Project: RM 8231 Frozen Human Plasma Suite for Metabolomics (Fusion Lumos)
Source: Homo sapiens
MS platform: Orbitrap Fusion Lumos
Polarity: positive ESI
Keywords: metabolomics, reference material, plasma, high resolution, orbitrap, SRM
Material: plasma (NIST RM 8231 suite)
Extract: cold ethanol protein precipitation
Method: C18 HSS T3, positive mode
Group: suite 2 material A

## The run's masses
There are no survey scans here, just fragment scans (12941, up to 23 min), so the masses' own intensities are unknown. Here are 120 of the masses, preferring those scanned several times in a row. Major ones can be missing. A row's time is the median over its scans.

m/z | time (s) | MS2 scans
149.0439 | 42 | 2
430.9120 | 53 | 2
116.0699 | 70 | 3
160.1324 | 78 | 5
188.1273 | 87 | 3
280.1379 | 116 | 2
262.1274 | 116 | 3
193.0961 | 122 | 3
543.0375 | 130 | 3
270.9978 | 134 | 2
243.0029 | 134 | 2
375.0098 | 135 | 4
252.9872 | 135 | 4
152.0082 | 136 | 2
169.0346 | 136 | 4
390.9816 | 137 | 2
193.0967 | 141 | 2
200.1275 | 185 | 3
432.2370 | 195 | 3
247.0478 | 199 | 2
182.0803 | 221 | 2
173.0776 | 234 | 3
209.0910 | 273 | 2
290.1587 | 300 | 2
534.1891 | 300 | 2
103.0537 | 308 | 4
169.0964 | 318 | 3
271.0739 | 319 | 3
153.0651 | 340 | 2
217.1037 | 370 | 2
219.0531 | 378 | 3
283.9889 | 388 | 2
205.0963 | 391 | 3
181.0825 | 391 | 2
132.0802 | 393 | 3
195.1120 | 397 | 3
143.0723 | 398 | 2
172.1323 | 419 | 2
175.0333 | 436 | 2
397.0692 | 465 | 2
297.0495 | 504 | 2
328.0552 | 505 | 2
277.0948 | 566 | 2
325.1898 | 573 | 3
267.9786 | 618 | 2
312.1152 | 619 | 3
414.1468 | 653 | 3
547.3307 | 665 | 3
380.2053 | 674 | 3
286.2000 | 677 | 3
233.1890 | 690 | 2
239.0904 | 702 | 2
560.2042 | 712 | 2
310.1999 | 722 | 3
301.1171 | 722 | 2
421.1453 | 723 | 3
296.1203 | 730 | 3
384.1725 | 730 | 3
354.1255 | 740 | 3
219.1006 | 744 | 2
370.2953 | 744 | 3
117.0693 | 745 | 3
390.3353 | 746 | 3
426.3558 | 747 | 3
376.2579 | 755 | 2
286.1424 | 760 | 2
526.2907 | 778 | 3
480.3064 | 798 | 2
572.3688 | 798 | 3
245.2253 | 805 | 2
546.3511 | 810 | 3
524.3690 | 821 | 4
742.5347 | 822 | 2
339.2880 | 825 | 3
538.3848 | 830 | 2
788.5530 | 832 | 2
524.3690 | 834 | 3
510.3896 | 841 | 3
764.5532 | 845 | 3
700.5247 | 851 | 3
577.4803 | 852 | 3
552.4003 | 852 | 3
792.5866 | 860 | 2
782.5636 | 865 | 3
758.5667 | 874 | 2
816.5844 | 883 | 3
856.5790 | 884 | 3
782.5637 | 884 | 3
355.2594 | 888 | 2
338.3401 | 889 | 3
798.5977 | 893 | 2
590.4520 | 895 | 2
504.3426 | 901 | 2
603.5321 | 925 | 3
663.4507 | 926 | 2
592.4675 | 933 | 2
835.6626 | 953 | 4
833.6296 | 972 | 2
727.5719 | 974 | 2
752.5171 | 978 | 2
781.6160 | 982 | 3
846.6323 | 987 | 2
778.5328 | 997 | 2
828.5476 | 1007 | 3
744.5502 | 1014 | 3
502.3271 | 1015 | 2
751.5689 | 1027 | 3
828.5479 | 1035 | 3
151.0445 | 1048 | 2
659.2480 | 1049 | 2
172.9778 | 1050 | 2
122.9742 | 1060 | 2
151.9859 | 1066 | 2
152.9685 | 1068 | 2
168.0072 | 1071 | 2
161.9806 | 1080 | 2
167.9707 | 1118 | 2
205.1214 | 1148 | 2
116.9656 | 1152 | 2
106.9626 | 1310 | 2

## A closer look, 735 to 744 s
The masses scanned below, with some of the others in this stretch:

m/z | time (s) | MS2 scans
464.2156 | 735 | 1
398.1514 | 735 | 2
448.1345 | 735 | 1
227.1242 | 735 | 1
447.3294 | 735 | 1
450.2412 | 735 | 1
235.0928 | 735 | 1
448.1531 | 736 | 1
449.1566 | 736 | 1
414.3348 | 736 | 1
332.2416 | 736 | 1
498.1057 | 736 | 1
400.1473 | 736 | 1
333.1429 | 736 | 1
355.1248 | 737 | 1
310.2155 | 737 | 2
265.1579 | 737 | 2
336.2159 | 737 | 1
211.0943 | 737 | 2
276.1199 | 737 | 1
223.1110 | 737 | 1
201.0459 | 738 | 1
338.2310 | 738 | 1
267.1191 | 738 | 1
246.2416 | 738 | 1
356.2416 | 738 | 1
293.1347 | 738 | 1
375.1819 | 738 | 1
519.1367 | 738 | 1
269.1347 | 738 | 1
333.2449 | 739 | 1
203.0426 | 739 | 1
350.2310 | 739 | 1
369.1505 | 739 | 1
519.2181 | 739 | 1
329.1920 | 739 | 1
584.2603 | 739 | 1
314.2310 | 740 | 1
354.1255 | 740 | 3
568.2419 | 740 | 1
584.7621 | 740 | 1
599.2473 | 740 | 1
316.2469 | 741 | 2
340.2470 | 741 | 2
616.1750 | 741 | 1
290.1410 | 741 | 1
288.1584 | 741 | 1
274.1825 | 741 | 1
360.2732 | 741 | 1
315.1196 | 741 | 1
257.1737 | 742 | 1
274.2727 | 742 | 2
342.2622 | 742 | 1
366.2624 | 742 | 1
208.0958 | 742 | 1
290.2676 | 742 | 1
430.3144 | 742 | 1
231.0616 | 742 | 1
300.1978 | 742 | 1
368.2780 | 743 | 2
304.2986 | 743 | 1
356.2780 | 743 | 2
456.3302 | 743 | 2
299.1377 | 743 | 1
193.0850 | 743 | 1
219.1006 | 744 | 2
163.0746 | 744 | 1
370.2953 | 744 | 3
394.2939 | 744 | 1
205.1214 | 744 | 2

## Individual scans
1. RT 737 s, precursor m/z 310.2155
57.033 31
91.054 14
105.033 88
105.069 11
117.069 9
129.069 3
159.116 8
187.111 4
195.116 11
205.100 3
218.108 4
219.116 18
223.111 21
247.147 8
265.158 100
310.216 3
The ion is C21H28NO+. Class: Benzene and substituted derivatives.
Peak assignments: m/z 57.033 C3H5O+; m/z 91.054 C7H7+; m/z 105.033 C7H5O+; m/z 105.069 C8H9+; m/z 117.069 C9H9+; m/z 159.116 C12H15+; m/z 195.116 C15H15+; m/z 247.147 C19H19+; m/z 310.216 C21H28NO+ (precursor)

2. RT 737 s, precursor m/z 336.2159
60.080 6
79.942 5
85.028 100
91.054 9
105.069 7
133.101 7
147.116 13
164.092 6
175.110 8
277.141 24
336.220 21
The ion is C19H30NO4+. Class: Fatty Acyls.
Peak assignments: m/z 60.080 C3H10N+; m/z 85.028 C4H5O2+; m/z 91.054 C7H7+; m/z 105.069 C8H9+; m/z 133.101 C10H13+; m/z 147.116 C11H15+; m/z 175.110 C12H15O+; m/z 277.141 C16H21O4+ loss of C3H9N

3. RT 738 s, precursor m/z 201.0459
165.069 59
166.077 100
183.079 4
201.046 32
The ion is C13H10Cl+. Class: Benzene and substituted derivatives. Possibly formed in the source.
Peak assignments: m/z 165.069 C13H9+ loss of HCl; m/z 166.077 C13H10+•; m/z 201.046 C13H10Cl+ (precursor)

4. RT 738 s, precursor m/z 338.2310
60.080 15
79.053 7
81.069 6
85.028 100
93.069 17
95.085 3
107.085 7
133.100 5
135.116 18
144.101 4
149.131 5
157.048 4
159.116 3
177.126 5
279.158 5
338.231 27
Lipid: CAR 12:3 (C19H31NO4, [M+H]+). The chain is known only by its carbons and double bonds.
Peak assignments: m/z 60.080 C3H10N+; m/z 79.053 C6H7+; m/z 81.069 C6H9+; m/z 85.028 C4H5O2+; m/z 93.069 C7H9+; m/z 107.085 C8H11+; m/z 133.100 C10H13+; m/z 135.116 C10H15+; m/z 144.101 C7H14NO2+; m/z 149.131 C11H17+; m/z 177.126 C12H17O+; m/z 279.158 C16H23O4+ loss of C3H9N; m/z 338.231 C19H32NO4+ (precursor)

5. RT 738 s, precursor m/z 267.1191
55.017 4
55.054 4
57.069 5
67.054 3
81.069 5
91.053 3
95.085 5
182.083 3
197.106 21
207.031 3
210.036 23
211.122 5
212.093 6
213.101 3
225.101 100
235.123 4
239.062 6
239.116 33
Small ions: 95.085 C7H11+, 57.069 C4H9+. No formula scored well. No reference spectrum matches.

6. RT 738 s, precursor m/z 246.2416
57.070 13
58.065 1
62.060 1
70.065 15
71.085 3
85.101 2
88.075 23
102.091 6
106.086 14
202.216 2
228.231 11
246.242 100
The ion is C14H32NO2+.
Peak assignments: m/z 57.070 C4H9+; m/z 71.085 C5H11+; m/z 85.101 C6H13+; m/z 202.216 C12H28NO+ loss of C2H4O; m/z 228.231 C14H30NO+ loss of H2O; m/z 246.242 C14H32NO2+ (precursor)

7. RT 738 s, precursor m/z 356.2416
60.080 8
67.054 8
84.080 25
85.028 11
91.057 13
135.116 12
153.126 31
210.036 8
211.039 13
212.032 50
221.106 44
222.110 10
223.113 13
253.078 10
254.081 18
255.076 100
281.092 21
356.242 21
The ion is C19H34NO5+. This scan alone may not settle the call. Some main peaks are unassigned, so the spectrum may be mixed.

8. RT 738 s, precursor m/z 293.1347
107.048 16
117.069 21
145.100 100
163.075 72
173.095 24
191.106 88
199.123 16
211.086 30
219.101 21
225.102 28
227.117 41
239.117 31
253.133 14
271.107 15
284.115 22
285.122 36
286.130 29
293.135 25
Tentative composition C14H22NaO5+. This scan alone may not settle the call.
Peak assignments: m/z 107.048 C7H7O+; m/z 117.069 C9H9+; m/z 145.100 C11H13+; m/z 163.075 C10H11O2+; m/z 173.095 C12H13O+; m/z 191.106 C12H15O2+; m/z 219.101 C13H15O3+; m/z 293.135 C14H22NaO5+ (precursor)

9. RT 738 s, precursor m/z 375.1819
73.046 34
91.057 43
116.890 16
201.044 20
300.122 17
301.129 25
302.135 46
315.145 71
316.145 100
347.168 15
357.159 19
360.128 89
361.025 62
The ion is C21H28ClN2O2+.

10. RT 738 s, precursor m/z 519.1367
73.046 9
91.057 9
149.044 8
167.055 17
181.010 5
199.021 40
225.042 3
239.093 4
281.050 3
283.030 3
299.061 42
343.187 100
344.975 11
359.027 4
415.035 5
Small ions: 167.055 C6H7N4O2+, 149.044 C6H5N4O+. No formula scored well. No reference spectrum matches.

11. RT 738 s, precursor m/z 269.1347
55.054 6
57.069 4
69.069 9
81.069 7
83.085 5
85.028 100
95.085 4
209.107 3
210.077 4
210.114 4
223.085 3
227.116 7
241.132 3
Tentative composition C12H22NaO5+. This spectrum alone may not be enough to confirm it.
Peak assignments: m/z 55.054 C4H7+; m/z 57.069 C4H9+; m/z 69.069 C5H9+; m/z 81.069 C6H9+; m/z 83.085 C6H11+; m/z 85.028 C4H5O2+

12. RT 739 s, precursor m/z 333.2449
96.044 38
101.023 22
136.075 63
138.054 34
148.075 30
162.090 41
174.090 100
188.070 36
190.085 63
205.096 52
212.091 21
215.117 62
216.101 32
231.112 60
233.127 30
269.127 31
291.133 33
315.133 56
The ion is C17H34NO5+. What was isolated is the M+1 isotope of that ion.

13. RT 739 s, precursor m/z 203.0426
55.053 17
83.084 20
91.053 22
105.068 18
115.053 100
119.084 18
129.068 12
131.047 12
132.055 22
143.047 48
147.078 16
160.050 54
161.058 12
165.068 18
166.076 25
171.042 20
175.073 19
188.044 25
Small ions: 55.053 C4H7+. No formula scored well. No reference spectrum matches.

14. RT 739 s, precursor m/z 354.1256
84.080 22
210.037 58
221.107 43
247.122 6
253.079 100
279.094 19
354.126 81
Ion C19H20N3O2S+, likely [M+H]+ of C19H19N3O2S; structure open.

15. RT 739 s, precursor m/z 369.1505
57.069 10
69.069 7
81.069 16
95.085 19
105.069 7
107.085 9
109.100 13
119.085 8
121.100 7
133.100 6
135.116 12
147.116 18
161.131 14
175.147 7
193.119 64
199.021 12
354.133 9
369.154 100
Precursor loses C6H8O6 to 193.119. Small ions: 161.131 C12H17+, 147.116 C11H15+, 135.116 C10H15+, 133.100 C10H13+, 121.100 C9H13+, 119.085 C9H11+, 109.100 C8H13+, 107.085 C8H11+, 105.069 C8H9+, 95.085 C7H11+, 81.069 C6H9+, 69.069 C5H9+, 57.069 C4H9+. Candidate ion formulas, none certain: C16H26NaO8+, score 0.23. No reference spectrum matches.

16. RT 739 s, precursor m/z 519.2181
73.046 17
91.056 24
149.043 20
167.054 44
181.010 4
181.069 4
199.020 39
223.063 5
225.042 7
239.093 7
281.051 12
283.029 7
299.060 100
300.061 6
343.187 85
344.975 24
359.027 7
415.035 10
Precursor loses C6H8O6 to 343.187. Small ions: 149.043 C5H9O5+. No formula scored well. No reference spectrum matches.

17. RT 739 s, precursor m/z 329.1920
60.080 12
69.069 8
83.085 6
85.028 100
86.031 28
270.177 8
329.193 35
Small ions: 85.028 C4H5O2+, 83.085 C6H11+, 69.069 C5H9+, 60.080 C3H10N+. Possible markers: 85.028 (the acylcarnitine marker). No formula scored well. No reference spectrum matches.

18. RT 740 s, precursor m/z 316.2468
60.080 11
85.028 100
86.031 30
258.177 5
Lipid CAR 10:0 (C17H33NO4, [M+H]+), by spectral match. Class: acylcarnitine.
Peak assignments: m/z 60.080 C3H10N+; m/z 85.028 C4H5O2+

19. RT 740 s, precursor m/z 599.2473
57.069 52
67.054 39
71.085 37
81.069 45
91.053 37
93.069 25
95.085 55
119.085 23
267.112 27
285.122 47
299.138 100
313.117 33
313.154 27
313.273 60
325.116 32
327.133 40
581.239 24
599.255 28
Ion C33H35N4O7+, likely [M+H]+ of C33H34N4O7; structure open. Class: Tetrapyrroles and derivatives. This scan alone may not settle the call.
Peak assignments: m/z 57.069 C4H9+; m/z 67.054 C5H7+; m/z 71.085 C5H11+; m/z 81.069 C6H9+; m/z 91.053 C7H7+; m/z 93.069 C7H9+; m/z 95.085 C7H11+; m/z 119.085 C9H11+; m/z 285.122 C16H17N2O3+; m/z 299.138 C17H19N2O3+; m/z 313.117 C17H17N2O4+; m/z 313.154 C21H19N3+•; m/z 325.116 C18H17N2O4+; m/z 327.133 C21H17N3O+•

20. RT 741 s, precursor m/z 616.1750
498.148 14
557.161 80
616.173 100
Candidate ion formulas, none certain: C28H30N3O13+, score 0.22. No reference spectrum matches.

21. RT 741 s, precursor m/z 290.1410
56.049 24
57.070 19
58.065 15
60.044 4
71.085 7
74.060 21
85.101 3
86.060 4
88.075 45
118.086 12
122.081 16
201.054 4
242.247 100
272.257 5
Ion C13H24NO4S+, likely [M+H]+ of C13H23NO4S; structure open. Class: Carboxylic acids and derivatives. This scan alone may not settle the call.
Structure candidates for C13H23NO4S [M+H]+, most likely first: COC(=O)CCCCCCCC1NC(C(=O)O)CS1 (in silico) (0.17); other (0.83)
Peak assignments: m/z 56.049 C3H6N+; m/z 57.070 C4H9+; m/z 58.065 C3H8N+; m/z 60.044 C2H6NO+; m/z 71.085 C5H11+; m/z 74.060 C3H8NO+; m/z 88.075 C4H10NO+; m/z 118.086 C5H12NO2+; m/z 122.081 C4H12NO3+

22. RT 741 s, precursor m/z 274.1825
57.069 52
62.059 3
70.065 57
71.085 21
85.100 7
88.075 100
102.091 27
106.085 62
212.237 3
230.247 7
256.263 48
Candidate ion formulas, none certain: C14H28NO2S+, score 0.76. The first would be C14H27NO2S as [M+H]+. If C14H28NO2S+: assigned ions: 106.085 C4H12NO2+, 102.091 C5H12NO+, 88.075 C4H10NO+, 85.100 C6H13+, 71.085 C5H11+, 70.065 C4H8N+, 57.069 C4H9+. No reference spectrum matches.

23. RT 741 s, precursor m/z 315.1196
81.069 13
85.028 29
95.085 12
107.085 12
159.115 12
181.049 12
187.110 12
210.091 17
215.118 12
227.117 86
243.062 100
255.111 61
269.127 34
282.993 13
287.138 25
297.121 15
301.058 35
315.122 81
Small ions: 159.115 C12H15+, 107.085 C8H11+, 95.085 C7H11+, 85.028 C4H5O2+, 81.069 C6H9+. No formula scored well. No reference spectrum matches.

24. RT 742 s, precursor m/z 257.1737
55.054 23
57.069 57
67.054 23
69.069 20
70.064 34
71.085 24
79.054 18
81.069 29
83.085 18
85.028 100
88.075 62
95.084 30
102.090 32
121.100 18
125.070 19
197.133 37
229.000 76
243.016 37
Small ions: 121.100 C9H13+, 95.084 C7H11+, 85.028 C4H5O2+, 83.085 C6H11+, 81.069 C6H9+, 79.054 C6H7+, 71.085 C5H11+, 70.064 C4H8N+, 69.069 C5H9+, 67.054 C5H7+, 57.069 C4H9+, 55.054 C4H7+. Possible markers: 70.064 (proline immonium). No formula scored well. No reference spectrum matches.

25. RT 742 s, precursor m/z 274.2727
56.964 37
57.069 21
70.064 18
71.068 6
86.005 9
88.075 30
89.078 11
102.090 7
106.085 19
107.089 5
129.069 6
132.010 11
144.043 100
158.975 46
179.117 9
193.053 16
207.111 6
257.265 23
The ion is C16H36NO2+.

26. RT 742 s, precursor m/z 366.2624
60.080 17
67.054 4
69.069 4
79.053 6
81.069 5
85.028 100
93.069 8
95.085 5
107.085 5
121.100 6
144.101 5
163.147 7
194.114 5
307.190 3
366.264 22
A weak lead: CAR 14:3, C21H35NO4, [M+H]+.
Peak assignments: m/z 60.080 C3H10N+; m/z 67.054 C5H7+; m/z 79.053 C6H7+; m/z 81.069 C6H9+; m/z 85.028 C4H5O2+; m/z 93.069 C7H9+; m/z 95.085 C7H11+; m/z 107.085 C8H11+; m/z 121.100 C9H13+; m/z 144.101 C7H14NO2+; m/z 163.147 C12H19+; m/z 366.264 C21H36NO4+ (precursor)

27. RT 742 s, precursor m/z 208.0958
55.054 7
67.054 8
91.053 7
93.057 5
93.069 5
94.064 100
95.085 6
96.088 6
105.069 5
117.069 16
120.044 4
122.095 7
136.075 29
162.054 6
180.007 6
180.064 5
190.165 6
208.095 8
[M+H]+ of C11H13NO3, probably ethyl 4-acetamidobenzoate, CCOC(=O)c1ccc(NC(C)=O)cc1. Class: Benzene and substituted derivatives.
Structure candidates for C11H13NO3 [M+H]+, most likely first: ethyl 4-acetamidobenzoate, CCOC(=O)c1ccc(NC(C)=O)cc1 (0.74); other (0.26)
Peak assignments: m/z 55.054 C4H7+; m/z 67.054 C5H7+; m/z 91.053 C7H7+; m/z 93.069 C7H9+; m/z 94.064 C6H8N+; m/z 95.085 C7H11+; m/z 105.069 C8H9+; m/z 117.069 C9H9+ loss of C2H5NO3; m/z 120.044 C7H6NO+ loss of C4H8O2; m/z 122.095 C8H12N+ loss of C3H2O3; m/z 136.075 C8H10NO+ (*c1ccc(NC(C)=O)cc1); m/z 162.054 C9H8NO2+ loss of C2H6O; m/z 180.064 C9H10NO3+ loss of C2H4; m/z 208.095 C11H14NO3+ (precursor)

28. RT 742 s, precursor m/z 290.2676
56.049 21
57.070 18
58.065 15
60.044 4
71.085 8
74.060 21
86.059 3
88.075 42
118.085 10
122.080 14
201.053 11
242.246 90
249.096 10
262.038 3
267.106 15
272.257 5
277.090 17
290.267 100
Ion C16H36NO3+, likely [M+H]+ of C16H35NO3; structure open. Class: Organonitrogen compounds.
Structure candidates for C16H35NO3 [M+H]+, most likely first: N,N-bis(2-hydroxyethyl)dodecan-1-amine oxide, CCCCCCCCCCCC[N+]([O-])(CCO)CCO (0.49); other (0.51)
Peak assignments: m/z 56.049 C3H6N+; m/z 57.070 C4H9+; m/z 58.065 C3H8N+; m/z 60.044 C2H6NO+; m/z 71.085 C5H11+; m/z 74.060 C3H8NO+; m/z 88.075 C4H10NO+; m/z 118.085 C5H12NO2+; m/z 122.080 C4H12NO3+; m/z 242.246 C15H32NO+ loss of CH4O2; m/z 272.257 C16H34NO2+ loss of H2O; m/z 290.267 C16H36NO3+ (precursor)

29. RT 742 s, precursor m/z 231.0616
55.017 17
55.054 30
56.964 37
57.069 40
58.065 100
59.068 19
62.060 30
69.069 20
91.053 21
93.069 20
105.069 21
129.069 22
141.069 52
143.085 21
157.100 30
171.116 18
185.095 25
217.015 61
Tentative composition C11H12NaO4+.

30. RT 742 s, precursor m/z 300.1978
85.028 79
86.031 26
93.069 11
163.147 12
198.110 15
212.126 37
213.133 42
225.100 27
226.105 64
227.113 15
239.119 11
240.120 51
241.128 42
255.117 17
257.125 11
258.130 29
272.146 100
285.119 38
The ion is C16H30NO2S+. This scan alone may not settle the call.

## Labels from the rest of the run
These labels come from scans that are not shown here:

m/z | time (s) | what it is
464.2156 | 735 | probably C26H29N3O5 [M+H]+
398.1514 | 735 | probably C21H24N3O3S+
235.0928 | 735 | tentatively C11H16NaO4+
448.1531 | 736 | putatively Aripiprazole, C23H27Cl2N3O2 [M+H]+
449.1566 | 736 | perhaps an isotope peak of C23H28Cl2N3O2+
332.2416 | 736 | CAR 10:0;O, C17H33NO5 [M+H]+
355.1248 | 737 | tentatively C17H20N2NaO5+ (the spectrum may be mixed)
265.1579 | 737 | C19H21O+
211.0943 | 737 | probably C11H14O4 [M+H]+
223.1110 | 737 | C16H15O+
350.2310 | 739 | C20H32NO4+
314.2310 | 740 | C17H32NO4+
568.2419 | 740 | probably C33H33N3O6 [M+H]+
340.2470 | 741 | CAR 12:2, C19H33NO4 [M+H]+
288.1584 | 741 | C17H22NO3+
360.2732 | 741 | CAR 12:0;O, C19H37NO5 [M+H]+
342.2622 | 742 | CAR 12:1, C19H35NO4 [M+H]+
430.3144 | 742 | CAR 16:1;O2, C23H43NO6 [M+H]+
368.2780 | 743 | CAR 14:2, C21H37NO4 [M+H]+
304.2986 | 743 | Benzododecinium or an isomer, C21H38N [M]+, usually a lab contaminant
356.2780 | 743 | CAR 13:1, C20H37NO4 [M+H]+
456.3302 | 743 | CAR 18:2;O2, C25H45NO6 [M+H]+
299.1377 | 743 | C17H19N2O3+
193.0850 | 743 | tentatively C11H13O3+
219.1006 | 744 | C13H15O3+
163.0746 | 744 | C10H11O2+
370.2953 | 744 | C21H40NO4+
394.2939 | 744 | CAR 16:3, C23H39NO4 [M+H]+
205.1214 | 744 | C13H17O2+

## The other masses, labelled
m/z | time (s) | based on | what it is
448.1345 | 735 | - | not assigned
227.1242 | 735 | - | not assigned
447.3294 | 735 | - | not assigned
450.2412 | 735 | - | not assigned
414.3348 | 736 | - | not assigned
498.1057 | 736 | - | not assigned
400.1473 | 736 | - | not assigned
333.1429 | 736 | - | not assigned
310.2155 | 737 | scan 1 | C21H28NO+
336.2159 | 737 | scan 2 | C19H30NO4+
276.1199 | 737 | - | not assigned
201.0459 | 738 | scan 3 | C13H10Cl+
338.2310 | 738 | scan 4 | CAR 12:3, C19H31NO4 [M+H]+
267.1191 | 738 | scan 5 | not assigned
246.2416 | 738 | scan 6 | C14H32NO2+
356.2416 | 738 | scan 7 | probably C19H34NO5+ (the spectrum may be mixed)
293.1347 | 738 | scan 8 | tentatively C14H22NaO5+
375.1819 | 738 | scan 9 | probably C21H28ClN2O2+
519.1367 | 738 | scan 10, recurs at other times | not assigned (perhaps background, or a peak's tail)
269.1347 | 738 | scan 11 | tentatively C12H22NaO5+
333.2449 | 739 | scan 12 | perhaps an isotope peak of C17H34NO5+
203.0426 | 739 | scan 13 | not assigned
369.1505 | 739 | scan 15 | not assigned
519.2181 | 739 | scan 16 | not assigned
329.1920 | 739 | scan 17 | not assigned
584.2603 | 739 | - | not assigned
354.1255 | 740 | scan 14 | probably C19H19N3O2S [M+H]+
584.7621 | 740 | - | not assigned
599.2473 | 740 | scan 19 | probably C33H34N4O7 [M+H]+
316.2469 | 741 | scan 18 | putatively CAR 10:0, C17H33NO4 [M+H]+
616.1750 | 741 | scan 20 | not assigned
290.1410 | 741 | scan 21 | probably C13H23NO4S [M+H]+
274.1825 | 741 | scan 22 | not assigned
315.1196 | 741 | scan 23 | not assigned
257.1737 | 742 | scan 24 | not assigned
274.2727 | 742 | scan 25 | probably C16H36NO2+
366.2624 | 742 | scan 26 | tentatively CAR 14:3, C21H35NO4 [M+H]+
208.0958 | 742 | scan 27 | likely ethyl 4-acetamidobenzoate, C11H13NO3 [M+H]+
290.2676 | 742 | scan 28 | probably C16H35NO3 [M+H]+
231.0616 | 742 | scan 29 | tentatively C11H12NaO4+
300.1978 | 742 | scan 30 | probably C16H30NO2S+